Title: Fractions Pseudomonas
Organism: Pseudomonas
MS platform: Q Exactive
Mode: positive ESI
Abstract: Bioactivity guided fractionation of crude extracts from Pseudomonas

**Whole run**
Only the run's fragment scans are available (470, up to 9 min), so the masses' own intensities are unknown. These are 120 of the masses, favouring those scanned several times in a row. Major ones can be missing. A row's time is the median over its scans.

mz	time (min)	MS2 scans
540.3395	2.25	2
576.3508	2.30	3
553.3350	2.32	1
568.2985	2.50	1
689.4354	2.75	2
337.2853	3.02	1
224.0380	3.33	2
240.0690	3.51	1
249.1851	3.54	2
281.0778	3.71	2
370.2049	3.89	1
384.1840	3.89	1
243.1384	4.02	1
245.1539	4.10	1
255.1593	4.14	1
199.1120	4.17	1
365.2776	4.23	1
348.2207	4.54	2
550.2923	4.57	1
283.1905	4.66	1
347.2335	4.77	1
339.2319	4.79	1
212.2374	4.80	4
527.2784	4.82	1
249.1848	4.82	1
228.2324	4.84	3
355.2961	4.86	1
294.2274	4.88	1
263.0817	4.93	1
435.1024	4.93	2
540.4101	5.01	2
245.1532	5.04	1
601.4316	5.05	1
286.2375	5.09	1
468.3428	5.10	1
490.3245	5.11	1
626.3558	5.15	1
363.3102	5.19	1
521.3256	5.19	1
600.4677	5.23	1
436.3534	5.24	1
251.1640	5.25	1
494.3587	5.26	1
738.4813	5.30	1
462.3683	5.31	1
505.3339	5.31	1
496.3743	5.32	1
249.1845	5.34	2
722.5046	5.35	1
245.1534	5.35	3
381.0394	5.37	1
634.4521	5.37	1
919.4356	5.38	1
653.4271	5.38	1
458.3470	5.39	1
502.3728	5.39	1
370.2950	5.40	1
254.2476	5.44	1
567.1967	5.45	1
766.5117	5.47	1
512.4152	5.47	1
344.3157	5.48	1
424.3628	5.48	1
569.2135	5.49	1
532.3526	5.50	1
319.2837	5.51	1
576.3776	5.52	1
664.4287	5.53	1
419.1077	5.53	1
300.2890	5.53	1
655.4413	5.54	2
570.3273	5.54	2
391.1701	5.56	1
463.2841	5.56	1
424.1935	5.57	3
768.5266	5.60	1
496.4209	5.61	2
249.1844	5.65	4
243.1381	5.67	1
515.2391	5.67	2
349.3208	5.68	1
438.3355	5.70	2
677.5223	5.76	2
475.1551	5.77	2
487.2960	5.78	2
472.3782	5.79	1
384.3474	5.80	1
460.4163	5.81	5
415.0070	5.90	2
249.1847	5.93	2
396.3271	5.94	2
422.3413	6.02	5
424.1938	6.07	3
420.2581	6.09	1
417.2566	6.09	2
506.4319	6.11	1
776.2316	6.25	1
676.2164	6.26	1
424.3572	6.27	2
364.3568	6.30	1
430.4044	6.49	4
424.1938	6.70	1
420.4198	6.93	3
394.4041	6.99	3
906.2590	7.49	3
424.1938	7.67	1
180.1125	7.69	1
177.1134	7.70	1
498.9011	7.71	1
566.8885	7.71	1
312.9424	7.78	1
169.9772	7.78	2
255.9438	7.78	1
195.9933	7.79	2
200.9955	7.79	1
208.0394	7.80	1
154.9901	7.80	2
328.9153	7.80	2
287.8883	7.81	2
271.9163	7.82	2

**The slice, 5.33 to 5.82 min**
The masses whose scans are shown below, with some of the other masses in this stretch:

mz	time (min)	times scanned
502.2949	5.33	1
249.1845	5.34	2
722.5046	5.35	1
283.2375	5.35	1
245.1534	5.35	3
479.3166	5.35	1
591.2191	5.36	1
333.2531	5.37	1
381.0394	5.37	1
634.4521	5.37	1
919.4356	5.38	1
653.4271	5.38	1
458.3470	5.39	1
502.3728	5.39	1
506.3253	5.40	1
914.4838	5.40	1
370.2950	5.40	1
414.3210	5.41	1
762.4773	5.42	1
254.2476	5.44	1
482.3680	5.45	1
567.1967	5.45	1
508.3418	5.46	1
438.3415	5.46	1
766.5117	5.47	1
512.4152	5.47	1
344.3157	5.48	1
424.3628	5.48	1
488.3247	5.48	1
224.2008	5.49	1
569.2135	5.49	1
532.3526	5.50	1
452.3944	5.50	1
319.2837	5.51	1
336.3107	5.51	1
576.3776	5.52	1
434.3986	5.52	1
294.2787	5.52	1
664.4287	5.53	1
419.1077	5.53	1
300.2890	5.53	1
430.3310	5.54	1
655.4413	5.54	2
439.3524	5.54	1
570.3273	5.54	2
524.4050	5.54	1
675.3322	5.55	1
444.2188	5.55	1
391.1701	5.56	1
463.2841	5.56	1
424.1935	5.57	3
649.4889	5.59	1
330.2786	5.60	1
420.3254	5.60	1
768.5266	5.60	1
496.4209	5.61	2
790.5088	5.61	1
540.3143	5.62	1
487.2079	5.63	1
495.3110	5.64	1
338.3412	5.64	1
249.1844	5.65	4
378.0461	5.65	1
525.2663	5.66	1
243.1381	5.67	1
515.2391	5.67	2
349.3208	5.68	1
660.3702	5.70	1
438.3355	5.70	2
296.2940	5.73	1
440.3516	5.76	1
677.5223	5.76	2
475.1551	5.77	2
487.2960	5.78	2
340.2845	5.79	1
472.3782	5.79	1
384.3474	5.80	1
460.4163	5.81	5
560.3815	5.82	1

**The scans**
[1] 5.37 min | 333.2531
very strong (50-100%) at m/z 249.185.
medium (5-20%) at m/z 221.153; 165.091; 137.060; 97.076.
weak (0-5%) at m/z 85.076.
Ion formula probably C20H33N2O2+. Confidence 0.68.
Assigned peaks: 97.076: C5H9N2+ | 137.060: C8H9O2+ | 165.091: C10H13O2+ | 221.153: C14H21O2+ | 249.185: C16H25O2+ (loss of C4H8N2)

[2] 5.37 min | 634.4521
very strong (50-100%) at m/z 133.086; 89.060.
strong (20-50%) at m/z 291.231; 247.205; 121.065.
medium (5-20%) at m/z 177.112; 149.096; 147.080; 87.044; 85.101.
C33H60O10, [M+NH4]+: Nonoxynol-9 or an isomer (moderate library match). CCCCCCCCCc1ccc(OCCOCCOCCOCCOCCOCCOCCOCCOCCO)cc1.
Assigned peaks: 85.101: C6H13+ | 87.044: C4H7O2+ | 89.060: C4H9O2+ | 121.065: C8H9O+ | 133.086: C6H13O3+ | 147.080: C10H11O+ | 149.096: C10H13O+ | 177.112: C8H17O4+ | 247.205: C17H27O+ | 291.231: C19H31O2+

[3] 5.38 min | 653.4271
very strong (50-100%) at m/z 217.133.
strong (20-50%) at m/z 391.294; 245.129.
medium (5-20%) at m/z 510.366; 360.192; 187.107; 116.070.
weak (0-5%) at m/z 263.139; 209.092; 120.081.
Small ions: 116.070 C5H10NO2+. Ranked ion formulas (unconfirmed): C35H62N2O7P+ 0.09. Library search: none.

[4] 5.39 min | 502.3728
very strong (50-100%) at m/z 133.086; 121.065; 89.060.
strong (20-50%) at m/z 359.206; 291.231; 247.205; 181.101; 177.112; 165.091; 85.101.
The ion is C27H52NO7+. Confidence 1.00. Class: Benzene and substituted derivatives.
Assigned peaks: 85.101: C6H13+ | 121.065: C8H9O+ | 165.091: C10H13O2+ | 181.101: C14H13+ | 247.205: C17H27O+ | 359.206: C18H31O7+

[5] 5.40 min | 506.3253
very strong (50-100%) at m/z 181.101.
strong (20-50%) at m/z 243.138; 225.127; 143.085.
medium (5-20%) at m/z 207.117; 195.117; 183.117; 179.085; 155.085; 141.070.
Ion formula probably C32H44NO4+. Confidence 0.78.
Assigned peaks: 141.070: C11H9+ | 143.085: C11H11+ | 155.085: C12H11+ | 179.085: C14H11+ | 181.101: C14H13+ | 183.117: C14H15+ | 195.117: C15H15+ | 207.117: C16H15+ | 225.127: C16H17O+ | 243.138: C16H19O2+

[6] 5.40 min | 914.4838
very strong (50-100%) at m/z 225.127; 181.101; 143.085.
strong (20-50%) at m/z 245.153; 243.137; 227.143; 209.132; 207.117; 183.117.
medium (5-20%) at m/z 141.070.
Small ions: 143.085 C11H11+, 141.070 C11H9+. No formula scored well. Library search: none.

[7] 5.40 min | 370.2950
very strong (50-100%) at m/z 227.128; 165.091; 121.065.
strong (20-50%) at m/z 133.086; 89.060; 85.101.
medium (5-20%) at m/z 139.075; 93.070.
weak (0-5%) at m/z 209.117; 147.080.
Likely formula C21H36O4 ([M+NH4]+, ion C21H40NO4+). Confidence 0.99. Class: Phenol ethers.
Assigned peaks: 85.101: C6H13+ | 93.070: C7H9+ | 121.065: C8H9O+ | 139.075: C8H11O2+ | 147.080: C10H11O+ | 165.091: C10H13O2+ | 227.128: C12H19O4+
Ranked candidates for C21H36O4 [M+NH4]+: CCCCCCC(C)(C)c1ccc(OCCOCCOCCO)cc1: 29% | something else: 71%

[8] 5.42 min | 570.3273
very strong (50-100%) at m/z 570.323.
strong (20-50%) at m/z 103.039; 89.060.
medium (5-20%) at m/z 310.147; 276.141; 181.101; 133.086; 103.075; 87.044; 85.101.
Small ions: 133.086 C6H13O3+, 103.039 C4H7O3+, 89.060 C4H9O2+, 87.044 C4H7O2+, 85.101 C6H13+. No formula scored well. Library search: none.

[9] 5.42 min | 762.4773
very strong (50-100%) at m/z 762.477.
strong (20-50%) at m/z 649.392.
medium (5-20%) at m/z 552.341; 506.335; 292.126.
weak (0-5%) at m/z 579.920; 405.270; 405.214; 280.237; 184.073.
Ion formula probably C41H65N5NaO7+. Confidence 0.66.

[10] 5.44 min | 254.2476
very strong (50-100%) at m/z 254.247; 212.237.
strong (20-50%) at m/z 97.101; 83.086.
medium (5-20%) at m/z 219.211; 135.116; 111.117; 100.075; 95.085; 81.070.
The ion is C16H32NO+. Confidence 0.99.
Assigned peaks: 81.070: C6H9+ | 83.086: C6H11+ | 95.085: C7H11+ | 97.101: C7H13+ | 100.075: C5H10NO+ | 111.117: C8H15+ | 135.116: C10H15+ | 212.237: C14H30N+ (loss of C2H2O) | 219.211: C16H27+ (loss of H2O + NH3) | 254.247: C16H32NO+ (precursor)

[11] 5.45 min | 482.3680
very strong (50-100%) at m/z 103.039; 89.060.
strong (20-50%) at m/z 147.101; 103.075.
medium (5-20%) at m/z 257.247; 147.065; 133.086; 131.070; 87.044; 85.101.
[M+NH4]+ of C24H48O8; a weak lead is 3,6,9,12,15,18-Hexaoxatriacontanoic acid, CCCCCCCCCCCCOCCOCCOCCOCCOCCOCC(=O)O or something close to it. Confidence 0.50. Class: Carboxylic acids and derivatives.
Assigned peaks: 85.101: C6H13+ | 87.044: C4H7O2+ | 89.060: C4H9O2+ | 103.039: C4H7O3+ | 103.075: C5H11O2+ | 131.070: C6H11O3+ | 133.086: C6H13O3+ | 147.065: C6H11O4+ | 147.101: C7H15O3+ | 257.247: C16H33O2+

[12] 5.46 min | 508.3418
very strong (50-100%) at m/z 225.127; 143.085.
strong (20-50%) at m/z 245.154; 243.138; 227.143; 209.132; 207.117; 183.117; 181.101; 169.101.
Likely formula C32H42O4 ([M+NH4]+, ion C32H46NO4+). Confidence 0.82.
Assigned peaks: 143.085: C11H11+ | 169.101: C13H13+ | 181.101: C14H13+ | 183.117: C14H15+ | 207.117: C16H15+ | 209.132: C16H17+ | 225.127: C16H17O+ | 227.143: C16H19O+ | 243.138: C16H19O2+ | 245.154: C16H21O2+

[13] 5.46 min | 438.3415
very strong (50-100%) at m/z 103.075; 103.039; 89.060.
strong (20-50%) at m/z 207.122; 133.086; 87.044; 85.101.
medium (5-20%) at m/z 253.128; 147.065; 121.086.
Likely formula C22H44O7 ([M+NH4]+, ion C22H48NO7+). Confidence 0.90.
Assigned peaks: 85.101: C6H13+ | 87.044: C4H7O2+ | 89.060: C4H9O2+ | 103.039: C4H7O3+ | 103.075: C5H11O2+ | 121.086: C5H13O3+ | 133.086: C6H13O3+ | 147.065: C6H11O4+ | 207.122: C9H19O5+ | 253.128: C10H21O7+

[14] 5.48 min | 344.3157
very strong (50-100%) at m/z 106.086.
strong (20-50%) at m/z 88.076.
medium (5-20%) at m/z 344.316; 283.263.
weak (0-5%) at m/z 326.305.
[M+H]+ of C20H41NO3; probably N,N-bis(2-hydroxyethyl)hexadecanamide, CCCCCCCCCCCCCCCC(=O)N(CCO)CCO or a near isomer. Confidence 0.78.
Assigned peaks: 88.076: C4H10NO+ | 106.086: C4H12NO2+ | 283.263: C18H35O2+ (loss of C2H7NO) | 344.316: C20H42NO3+ (precursor)

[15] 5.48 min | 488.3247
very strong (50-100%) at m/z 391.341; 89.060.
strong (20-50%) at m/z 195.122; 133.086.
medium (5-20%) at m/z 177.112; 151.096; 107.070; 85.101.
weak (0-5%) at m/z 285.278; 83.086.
[M+NH4]+ of C22H46O8S; probably CCCCCCCCCCCCCCOCCOCCOCCOCCOS(=O)(=O)O or a near isomer. Confidence 0.74.
Assigned peaks: 85.101: C6H13+ | 89.060: C4H9O2+ | 107.070: C4H11O3+ | 133.086: C6H13O3+ | 151.096: C6H15O4+ | 177.112: C8H17O4+ | 195.122: C8H19O5+ | 285.278: C18H37O2+ | 391.341: C22H47O5+ (loss of H3NO3S)

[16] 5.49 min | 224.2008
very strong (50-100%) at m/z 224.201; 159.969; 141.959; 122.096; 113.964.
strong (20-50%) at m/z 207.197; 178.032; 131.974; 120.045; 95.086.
Ion formula probably C14H26NO+. The call may need more than this one scan. Some main peaks are unassigned, so the spectrum may be mixed.

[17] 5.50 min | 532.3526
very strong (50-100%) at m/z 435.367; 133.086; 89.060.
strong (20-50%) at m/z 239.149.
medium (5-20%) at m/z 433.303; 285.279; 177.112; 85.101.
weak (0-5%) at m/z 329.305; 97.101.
[M+NH4]+ of C24H50O9S; a weak lead is CCCCCCCCCCCCCCOCCOCCOCCOCCOCCOS(=O)(=O)O or something close to it. Confidence 0.58. Class: Organic sulfuric acids and derivatives.
Assigned peaks: 85.101: C6H13+ | 89.060: C4H9O2+ | 97.101: C7H13+ | 133.086: C6H13O3+ | 177.112: C8H17O4+ | 239.149: C10H23O6+ | 285.279: C18H37O2+ | 435.367: C24H51O6+ (loss of H3NO3S)

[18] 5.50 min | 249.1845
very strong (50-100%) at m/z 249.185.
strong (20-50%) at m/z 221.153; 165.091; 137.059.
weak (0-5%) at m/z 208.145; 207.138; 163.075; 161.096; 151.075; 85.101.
The ion is C16H25O2+. Confidence 1.00.
Assigned peaks: 85.101: C6H13+ | 137.059: C8H9O2+ | 151.075: C9H11O2+ (loss of C7H14) | 161.096: C11H13O+ (loss of C5H12O) | 165.091: C10H13O2+ (loss of C6H12) | 207.138: C13H19O2+ (loss of C3H6) | 221.153: C14H21O2+ (loss of C2H4) | 249.185: C16H25O2+ (precursor)

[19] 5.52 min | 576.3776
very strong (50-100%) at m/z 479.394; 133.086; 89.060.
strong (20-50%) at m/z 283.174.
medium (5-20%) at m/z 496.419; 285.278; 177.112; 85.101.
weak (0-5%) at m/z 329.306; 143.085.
[M+NH4]+ of C26H54O10S; a weak lead is CCCCCCCCCCCCCCOCCOCCOCCOCCOCCOCCOS(=O)(=O)O or something close to it. Confidence 0.53.
Assigned peaks: 85.101: C6H13+ | 89.060: C4H9O2+ | 133.086: C6H13O3+ | 177.112: C8H17O4+ | 283.174: C12H27O7+ | 285.278: C18H37O2+ | 479.394: C26H55O7+ (loss of H3NO3S)

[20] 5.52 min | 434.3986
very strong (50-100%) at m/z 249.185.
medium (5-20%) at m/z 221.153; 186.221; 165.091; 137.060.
The ion is C28H52NO2+. Confidence 0.99.
Assigned peaks: 137.060: C8H9O2+ | 165.091: C10H13O2+ | 186.221: C12H28N+ | 221.153: C14H21O2+ | 249.185: C16H25O2+

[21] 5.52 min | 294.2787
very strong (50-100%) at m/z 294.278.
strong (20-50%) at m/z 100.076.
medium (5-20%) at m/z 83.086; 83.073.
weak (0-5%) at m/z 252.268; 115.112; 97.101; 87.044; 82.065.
Ion formula probably C19H36NO+. Confidence 0.79.
Assigned peaks: 82.065: C5H8N+ | 83.086: C6H11+ | 97.101: C7H13+ | 100.076: C5H10NO+ | 252.268: C17H34N+ (loss of C2H2O) | 294.278: C19H36NO+ (precursor)

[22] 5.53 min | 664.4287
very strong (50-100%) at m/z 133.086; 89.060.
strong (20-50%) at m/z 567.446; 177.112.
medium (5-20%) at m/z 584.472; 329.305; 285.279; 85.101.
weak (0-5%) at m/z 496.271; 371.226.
[M+NH4]+ of C30H62O12S; a weak lead is CCCCCCCCCCCCCCOCCOCCOCCOCCOCCOCCOCCOCCOS(=O)(=O)O or something close to it. Confidence 0.69. Class: Organic sulfuric acids and derivatives.
Assigned peaks: 85.101: C6H13+ | 89.060: C4H9O2+ | 133.086: C6H13O3+ | 177.112: C8H17O4+ | 285.279: C18H37O2+ | 329.305: C20H41O3+ | 371.226: C16H35O9+ | 567.446: C30H63O9+ (loss of H3NO3S)

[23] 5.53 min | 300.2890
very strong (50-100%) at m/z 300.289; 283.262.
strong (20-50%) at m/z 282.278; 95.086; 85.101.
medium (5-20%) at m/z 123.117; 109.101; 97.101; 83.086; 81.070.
[M+H]+ of C18H37NO2; probably Palmitoylethanolamide, CCCCCCCCCCCCCCCC(=O)NCCO or a near isomer. Confidence 0.76.
Assigned peaks: 81.070: C6H9+ | 83.086: C6H11+ | 85.101: C6H13+ | 95.086: C7H11+ | 97.101: C7H13+ | 109.101: C8H13+ | 123.117: C9H15+ | 282.278: C18H36NO+ (loss of H2O) | 283.262: C18H35O2+ (loss of NH3) | 300.289: C18H38NO2+ (precursor)

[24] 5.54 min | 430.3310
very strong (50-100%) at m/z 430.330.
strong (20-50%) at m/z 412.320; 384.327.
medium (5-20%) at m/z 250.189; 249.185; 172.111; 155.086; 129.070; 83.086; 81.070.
The ion is C27H44NO3+. Confidence 0.98.
Assigned peaks: 81.070: C6H9+ | 83.086: C6H11+ | 129.070: C10H9+ | 155.086: C12H11+ | 172.111: C12H14N+ | 249.185: C16H25O2+ | 384.327: C26H42NO+ (loss of CH2O2) | 412.320: C27H42NO2+ (loss of H2O) | 430.330: C27H44NO3+ (precursor)

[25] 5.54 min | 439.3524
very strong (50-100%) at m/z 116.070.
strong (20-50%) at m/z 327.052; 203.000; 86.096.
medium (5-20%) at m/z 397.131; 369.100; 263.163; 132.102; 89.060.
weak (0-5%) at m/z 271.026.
Small ions: 116.070 C5H10NO2+, 89.060 C4H9O2+, 86.096 C5H12N+. No formula scored well. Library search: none.

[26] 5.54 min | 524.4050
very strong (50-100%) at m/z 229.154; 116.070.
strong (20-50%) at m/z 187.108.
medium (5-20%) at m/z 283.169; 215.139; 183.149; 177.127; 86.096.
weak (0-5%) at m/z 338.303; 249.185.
Ion formula probably C29H54N3O5+. Confidence 0.70.
Assigned peaks: 86.096: C5H12N+ | 116.070: C5H10NO2+ | 177.127: C12H17O+ | 183.149: C10H19N2O+ | 187.108: C8H15N2O3+ | 215.139: C10H19N2O3+ | 229.154: C11H21N2O3+ | 283.169: C19H23O2+

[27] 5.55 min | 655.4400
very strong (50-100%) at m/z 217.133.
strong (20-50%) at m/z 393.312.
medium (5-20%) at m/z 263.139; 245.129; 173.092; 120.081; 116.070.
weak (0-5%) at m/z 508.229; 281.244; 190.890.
Small ions: 173.092 C7H13N2O3+, 120.081 C8H10N+, 116.070 C5H10NO2+. No formula scored well. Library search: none.

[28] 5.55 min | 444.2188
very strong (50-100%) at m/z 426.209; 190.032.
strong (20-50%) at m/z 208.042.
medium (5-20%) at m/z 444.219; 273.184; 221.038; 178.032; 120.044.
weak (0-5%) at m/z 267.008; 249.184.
Likely formula C25H33NO4S ([M+H]+, ion C25H34NO4S+). Confidence 0.97.
Assigned peaks: 120.044: C7H6NO+ | 178.032: C9H8NOS+ | 190.032: C10H8NOS+ | 208.042: C10H10NO2S+ | 273.184: C18H25O2+ | 426.209: C25H32NO3S+ (loss of H2O) | 444.219: C25H34NO4S+ (precursor)

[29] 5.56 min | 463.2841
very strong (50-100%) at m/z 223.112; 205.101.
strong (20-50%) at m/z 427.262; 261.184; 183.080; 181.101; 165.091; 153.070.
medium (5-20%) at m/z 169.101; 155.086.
Ion formula probably C30H39O4+. Confidence 0.85.
Assigned peaks: 153.070: C12H9+ | 155.086: C12H11+ | 165.091: C10H13O2+ | 169.101: C13H13+ | 181.101: C14H13+ | 183.080: C13H11O+ | 205.101: C16H13+ | 223.112: C16H15O+ | 261.184: C17H25O2+ | 427.262: C30H35O2+ (loss of 2 H2O)

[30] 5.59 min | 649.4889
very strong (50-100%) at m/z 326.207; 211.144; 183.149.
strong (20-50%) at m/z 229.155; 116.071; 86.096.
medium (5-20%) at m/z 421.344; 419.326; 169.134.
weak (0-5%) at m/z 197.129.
Ion formula probably C36H65N4O6+. Confidence 0.65.
Assigned peaks: 86.096: C5H12N+ | 116.071: C5H10NO2+ | 169.134: C9H17N2O+ | 183.149: C10H19N2O+ | 197.129: C10H17N2O2+ | 211.144: C11H19N2O2+ | 229.155: C11H21N2O3+ | 326.207: C16H28N3O4+ | 419.326: C25H43N2O3+ | 421.344: C25H45N2O3+

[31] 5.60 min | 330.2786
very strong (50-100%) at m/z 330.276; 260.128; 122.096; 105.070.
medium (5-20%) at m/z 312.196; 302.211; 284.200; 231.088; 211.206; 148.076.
The ion is C22H36NO+. Confidence 0.98.
Assigned peaks: 105.070: C8H9+ | 122.096: C8H12N+ | 148.076: C9H10NO+ | 211.206: C14H27O+ | 330.276: C22H36NO+ (precursor)

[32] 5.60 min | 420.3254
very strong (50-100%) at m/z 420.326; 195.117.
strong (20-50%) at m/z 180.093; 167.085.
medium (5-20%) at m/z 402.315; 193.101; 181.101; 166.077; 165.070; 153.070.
Precursor ion composition C29H42NO+; no structure assigned.
Assigned peaks: 153.070: C12H9+ | 165.070: C13H9+ | 166.077: C13H10+• | 167.085: C13H11+ | 180.093: C14H12+• | 181.101: C14H13+ | 193.101: C15H13+ | 195.117: C15H15+ | 402.315: C29H40N+ (loss of H2O) | 420.326: C29H42NO+ (precursor)

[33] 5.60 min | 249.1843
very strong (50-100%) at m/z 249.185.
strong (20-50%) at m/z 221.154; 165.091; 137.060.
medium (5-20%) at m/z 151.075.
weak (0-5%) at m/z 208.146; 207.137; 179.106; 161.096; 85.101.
The ion is C16H25O2+. Confidence 1.00.
Assigned peaks: 137.060: C8H9O2+ | 151.075: C9H11O2+ (loss of C7H14) | 161.096: C11H13O+ (loss of C5H12O) | 165.091: C10H13O2+ (loss of C6H12) | 179.106: C11H15O2+ (loss of C5H10) | 221.154: C14H21O2+ (loss of C2H4) | 249.185: C16H25O2+ (precursor)

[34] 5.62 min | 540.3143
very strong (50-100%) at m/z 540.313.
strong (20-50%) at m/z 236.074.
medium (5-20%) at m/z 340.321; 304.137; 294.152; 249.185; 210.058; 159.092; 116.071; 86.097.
Small ions: 159.092 C10H11N2+, 116.071 C5H10NO2+, 86.097 C5H12N+. Ranked ion formulas (unconfirmed): C32H46NO4S+ 0.32. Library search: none.

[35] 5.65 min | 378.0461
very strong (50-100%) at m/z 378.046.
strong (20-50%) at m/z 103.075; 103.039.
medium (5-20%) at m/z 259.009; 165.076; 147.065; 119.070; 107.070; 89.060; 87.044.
Ranked ion formulas (unconfirmed): C17H16NO5S2+ 0.65; C11H17NNaO10S+ 0.35. If right, neutral C17H15NO5S2, [M+H]+. Assuming C17H16NO5S2+: assigned ions: 259.009 C10H11O4S2+, 103.039 C4H7O3+, 87.044 C4H7O2+. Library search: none.

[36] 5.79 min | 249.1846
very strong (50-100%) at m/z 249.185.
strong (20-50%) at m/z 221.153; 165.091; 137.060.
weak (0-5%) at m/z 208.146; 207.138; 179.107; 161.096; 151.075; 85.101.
The ion is C16H25O2+. Confidence 1.00.
Assigned peaks: 85.101: C6H13+ | 137.060: C8H9O2+ | 151.075: C9H11O2+ (loss of C7H14) | 161.096: C11H13O+ (loss of C5H12O) | 165.091: C10H13O2+ (loss of C6H12) | 207.138: C13H19O2+ (loss of C3H6) | 221.153: C14H21O2+ (loss of C2H4) | 249.185: C16H25O2+ (precursor)

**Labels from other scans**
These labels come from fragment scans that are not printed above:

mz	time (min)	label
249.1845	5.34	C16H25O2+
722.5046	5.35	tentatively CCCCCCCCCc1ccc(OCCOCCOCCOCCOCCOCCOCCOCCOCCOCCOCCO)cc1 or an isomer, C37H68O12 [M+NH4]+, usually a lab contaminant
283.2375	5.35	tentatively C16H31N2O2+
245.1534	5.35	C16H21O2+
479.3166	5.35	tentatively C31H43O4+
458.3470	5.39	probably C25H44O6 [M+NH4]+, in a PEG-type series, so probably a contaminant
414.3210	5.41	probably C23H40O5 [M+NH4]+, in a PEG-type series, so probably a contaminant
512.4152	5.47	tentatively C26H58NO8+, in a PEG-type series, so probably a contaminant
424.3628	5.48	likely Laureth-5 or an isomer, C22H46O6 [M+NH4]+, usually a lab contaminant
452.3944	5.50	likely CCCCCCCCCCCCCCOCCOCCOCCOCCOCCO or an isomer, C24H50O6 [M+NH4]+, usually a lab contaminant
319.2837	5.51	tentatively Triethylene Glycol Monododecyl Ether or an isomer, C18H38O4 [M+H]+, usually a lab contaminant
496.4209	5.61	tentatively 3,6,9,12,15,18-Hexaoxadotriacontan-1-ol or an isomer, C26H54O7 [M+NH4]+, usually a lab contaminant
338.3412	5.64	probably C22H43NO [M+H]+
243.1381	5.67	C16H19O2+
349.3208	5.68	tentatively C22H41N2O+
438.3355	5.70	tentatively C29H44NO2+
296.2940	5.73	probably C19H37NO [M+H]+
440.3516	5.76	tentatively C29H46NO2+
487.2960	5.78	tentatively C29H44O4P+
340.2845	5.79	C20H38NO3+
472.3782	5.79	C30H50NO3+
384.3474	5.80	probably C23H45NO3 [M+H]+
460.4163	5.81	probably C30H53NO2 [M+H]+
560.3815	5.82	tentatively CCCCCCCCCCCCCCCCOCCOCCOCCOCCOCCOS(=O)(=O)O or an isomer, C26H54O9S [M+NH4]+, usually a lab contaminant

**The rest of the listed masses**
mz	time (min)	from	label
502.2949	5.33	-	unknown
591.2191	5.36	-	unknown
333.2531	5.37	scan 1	tentatively C20H33N2O2+
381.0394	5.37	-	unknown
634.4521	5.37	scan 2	tentatively Nonoxynol-9 or an isomer, C33H60O10 [M+NH4]+, usually a lab contaminant
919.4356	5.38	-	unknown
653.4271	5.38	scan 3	unknown
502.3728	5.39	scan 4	C27H52NO7+, in a PEG-type series, so probably a contaminant
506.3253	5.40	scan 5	tentatively C32H44NO4+
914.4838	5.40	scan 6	unknown
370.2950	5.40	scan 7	probably C21H36O4 [M+NH4]+, in a PEG-type series, so probably a contaminant
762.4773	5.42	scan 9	tentatively C41H65N5NaO7+
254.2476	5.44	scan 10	C16H32NO+
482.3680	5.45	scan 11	tentatively 3,6,9,12,15,18-Hexaoxatriacontanoic acid or an isomer, C24H48O8 [M+NH4]+, usually a lab contaminant
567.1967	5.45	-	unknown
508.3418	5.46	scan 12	probably C32H42O4 [M+NH4]+
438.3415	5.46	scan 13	probably C22H44O7 [M+NH4]+
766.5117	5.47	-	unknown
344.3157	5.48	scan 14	likely N,N-bis(2-hydroxyethyl)hexadecanamide or an isomer, C20H41NO3 [M+H]+, usually a lab contaminant
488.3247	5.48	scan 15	likely CCCCCCCCCCCCCCOCCOCCOCCOCCOS(=O)(=O)O or an isomer, C22H46O8S [M+NH4]+, usually a lab contaminant
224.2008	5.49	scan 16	tentatively C14H26NO+ (the spectrum may be mixed)
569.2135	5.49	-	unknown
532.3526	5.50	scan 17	tentatively CCCCCCCCCCCCCCOCCOCCOCCOCCOCCOS(=O)(=O)O or an isomer, C24H50O9S [M+NH4]+, usually a lab contaminant
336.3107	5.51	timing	probably [M+NH4]+ of the molecule that gives 319.2837 (tentatively Triethylene Glycol Monododecyl Ether or an isomer), usually a lab contaminant
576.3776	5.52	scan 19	tentatively CCCCCCCCCCCCCCOCCOCCOCCOCCOCCOCCOS(=O)(=O)O or an isomer, C26H54O10S [M+NH4]+, usually a lab contaminant
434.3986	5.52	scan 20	C28H52NO2+
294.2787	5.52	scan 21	tentatively C19H36NO+
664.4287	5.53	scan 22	tentatively CCCCCCCCCCCCCCOCCOCCOCCOCCOCCOCCOCCOCCOS(=O)(=O)O or an isomer, C30H62O12S [M+NH4]+, usually a lab contaminant
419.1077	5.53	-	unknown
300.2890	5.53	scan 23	likely Palmitoylethanolamide or an isomer, C18H37NO2 [M+H]+
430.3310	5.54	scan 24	C27H44NO3+
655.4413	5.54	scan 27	unknown
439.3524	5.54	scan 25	unknown
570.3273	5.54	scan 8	unknown
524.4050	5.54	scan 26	tentatively C29H54N3O5+
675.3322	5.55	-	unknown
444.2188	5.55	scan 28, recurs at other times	probably C25H33NO4S [M+H]+ (perhaps background, or a peak's tail)
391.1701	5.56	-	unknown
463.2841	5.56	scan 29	tentatively C30H39O4+
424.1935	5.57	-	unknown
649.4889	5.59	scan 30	tentatively C36H65N4O6+
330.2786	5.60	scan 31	C22H36NO+
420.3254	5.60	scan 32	C29H42NO+
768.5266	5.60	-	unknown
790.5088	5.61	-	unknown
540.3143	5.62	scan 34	unknown
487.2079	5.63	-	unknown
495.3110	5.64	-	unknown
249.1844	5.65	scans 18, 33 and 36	C16H25O2+
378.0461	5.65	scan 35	unknown
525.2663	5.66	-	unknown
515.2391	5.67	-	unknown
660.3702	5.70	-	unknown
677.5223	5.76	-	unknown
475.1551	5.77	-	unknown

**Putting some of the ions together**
- At 5.51 min, 2 masses probably come from one molecule, tentatively Triethylene Glycol Monododecyl Ether or an isomer (C18H38O4), usually a lab contaminant: 319.2837 [M+H]+ and 336.3107 [M+NH4]+.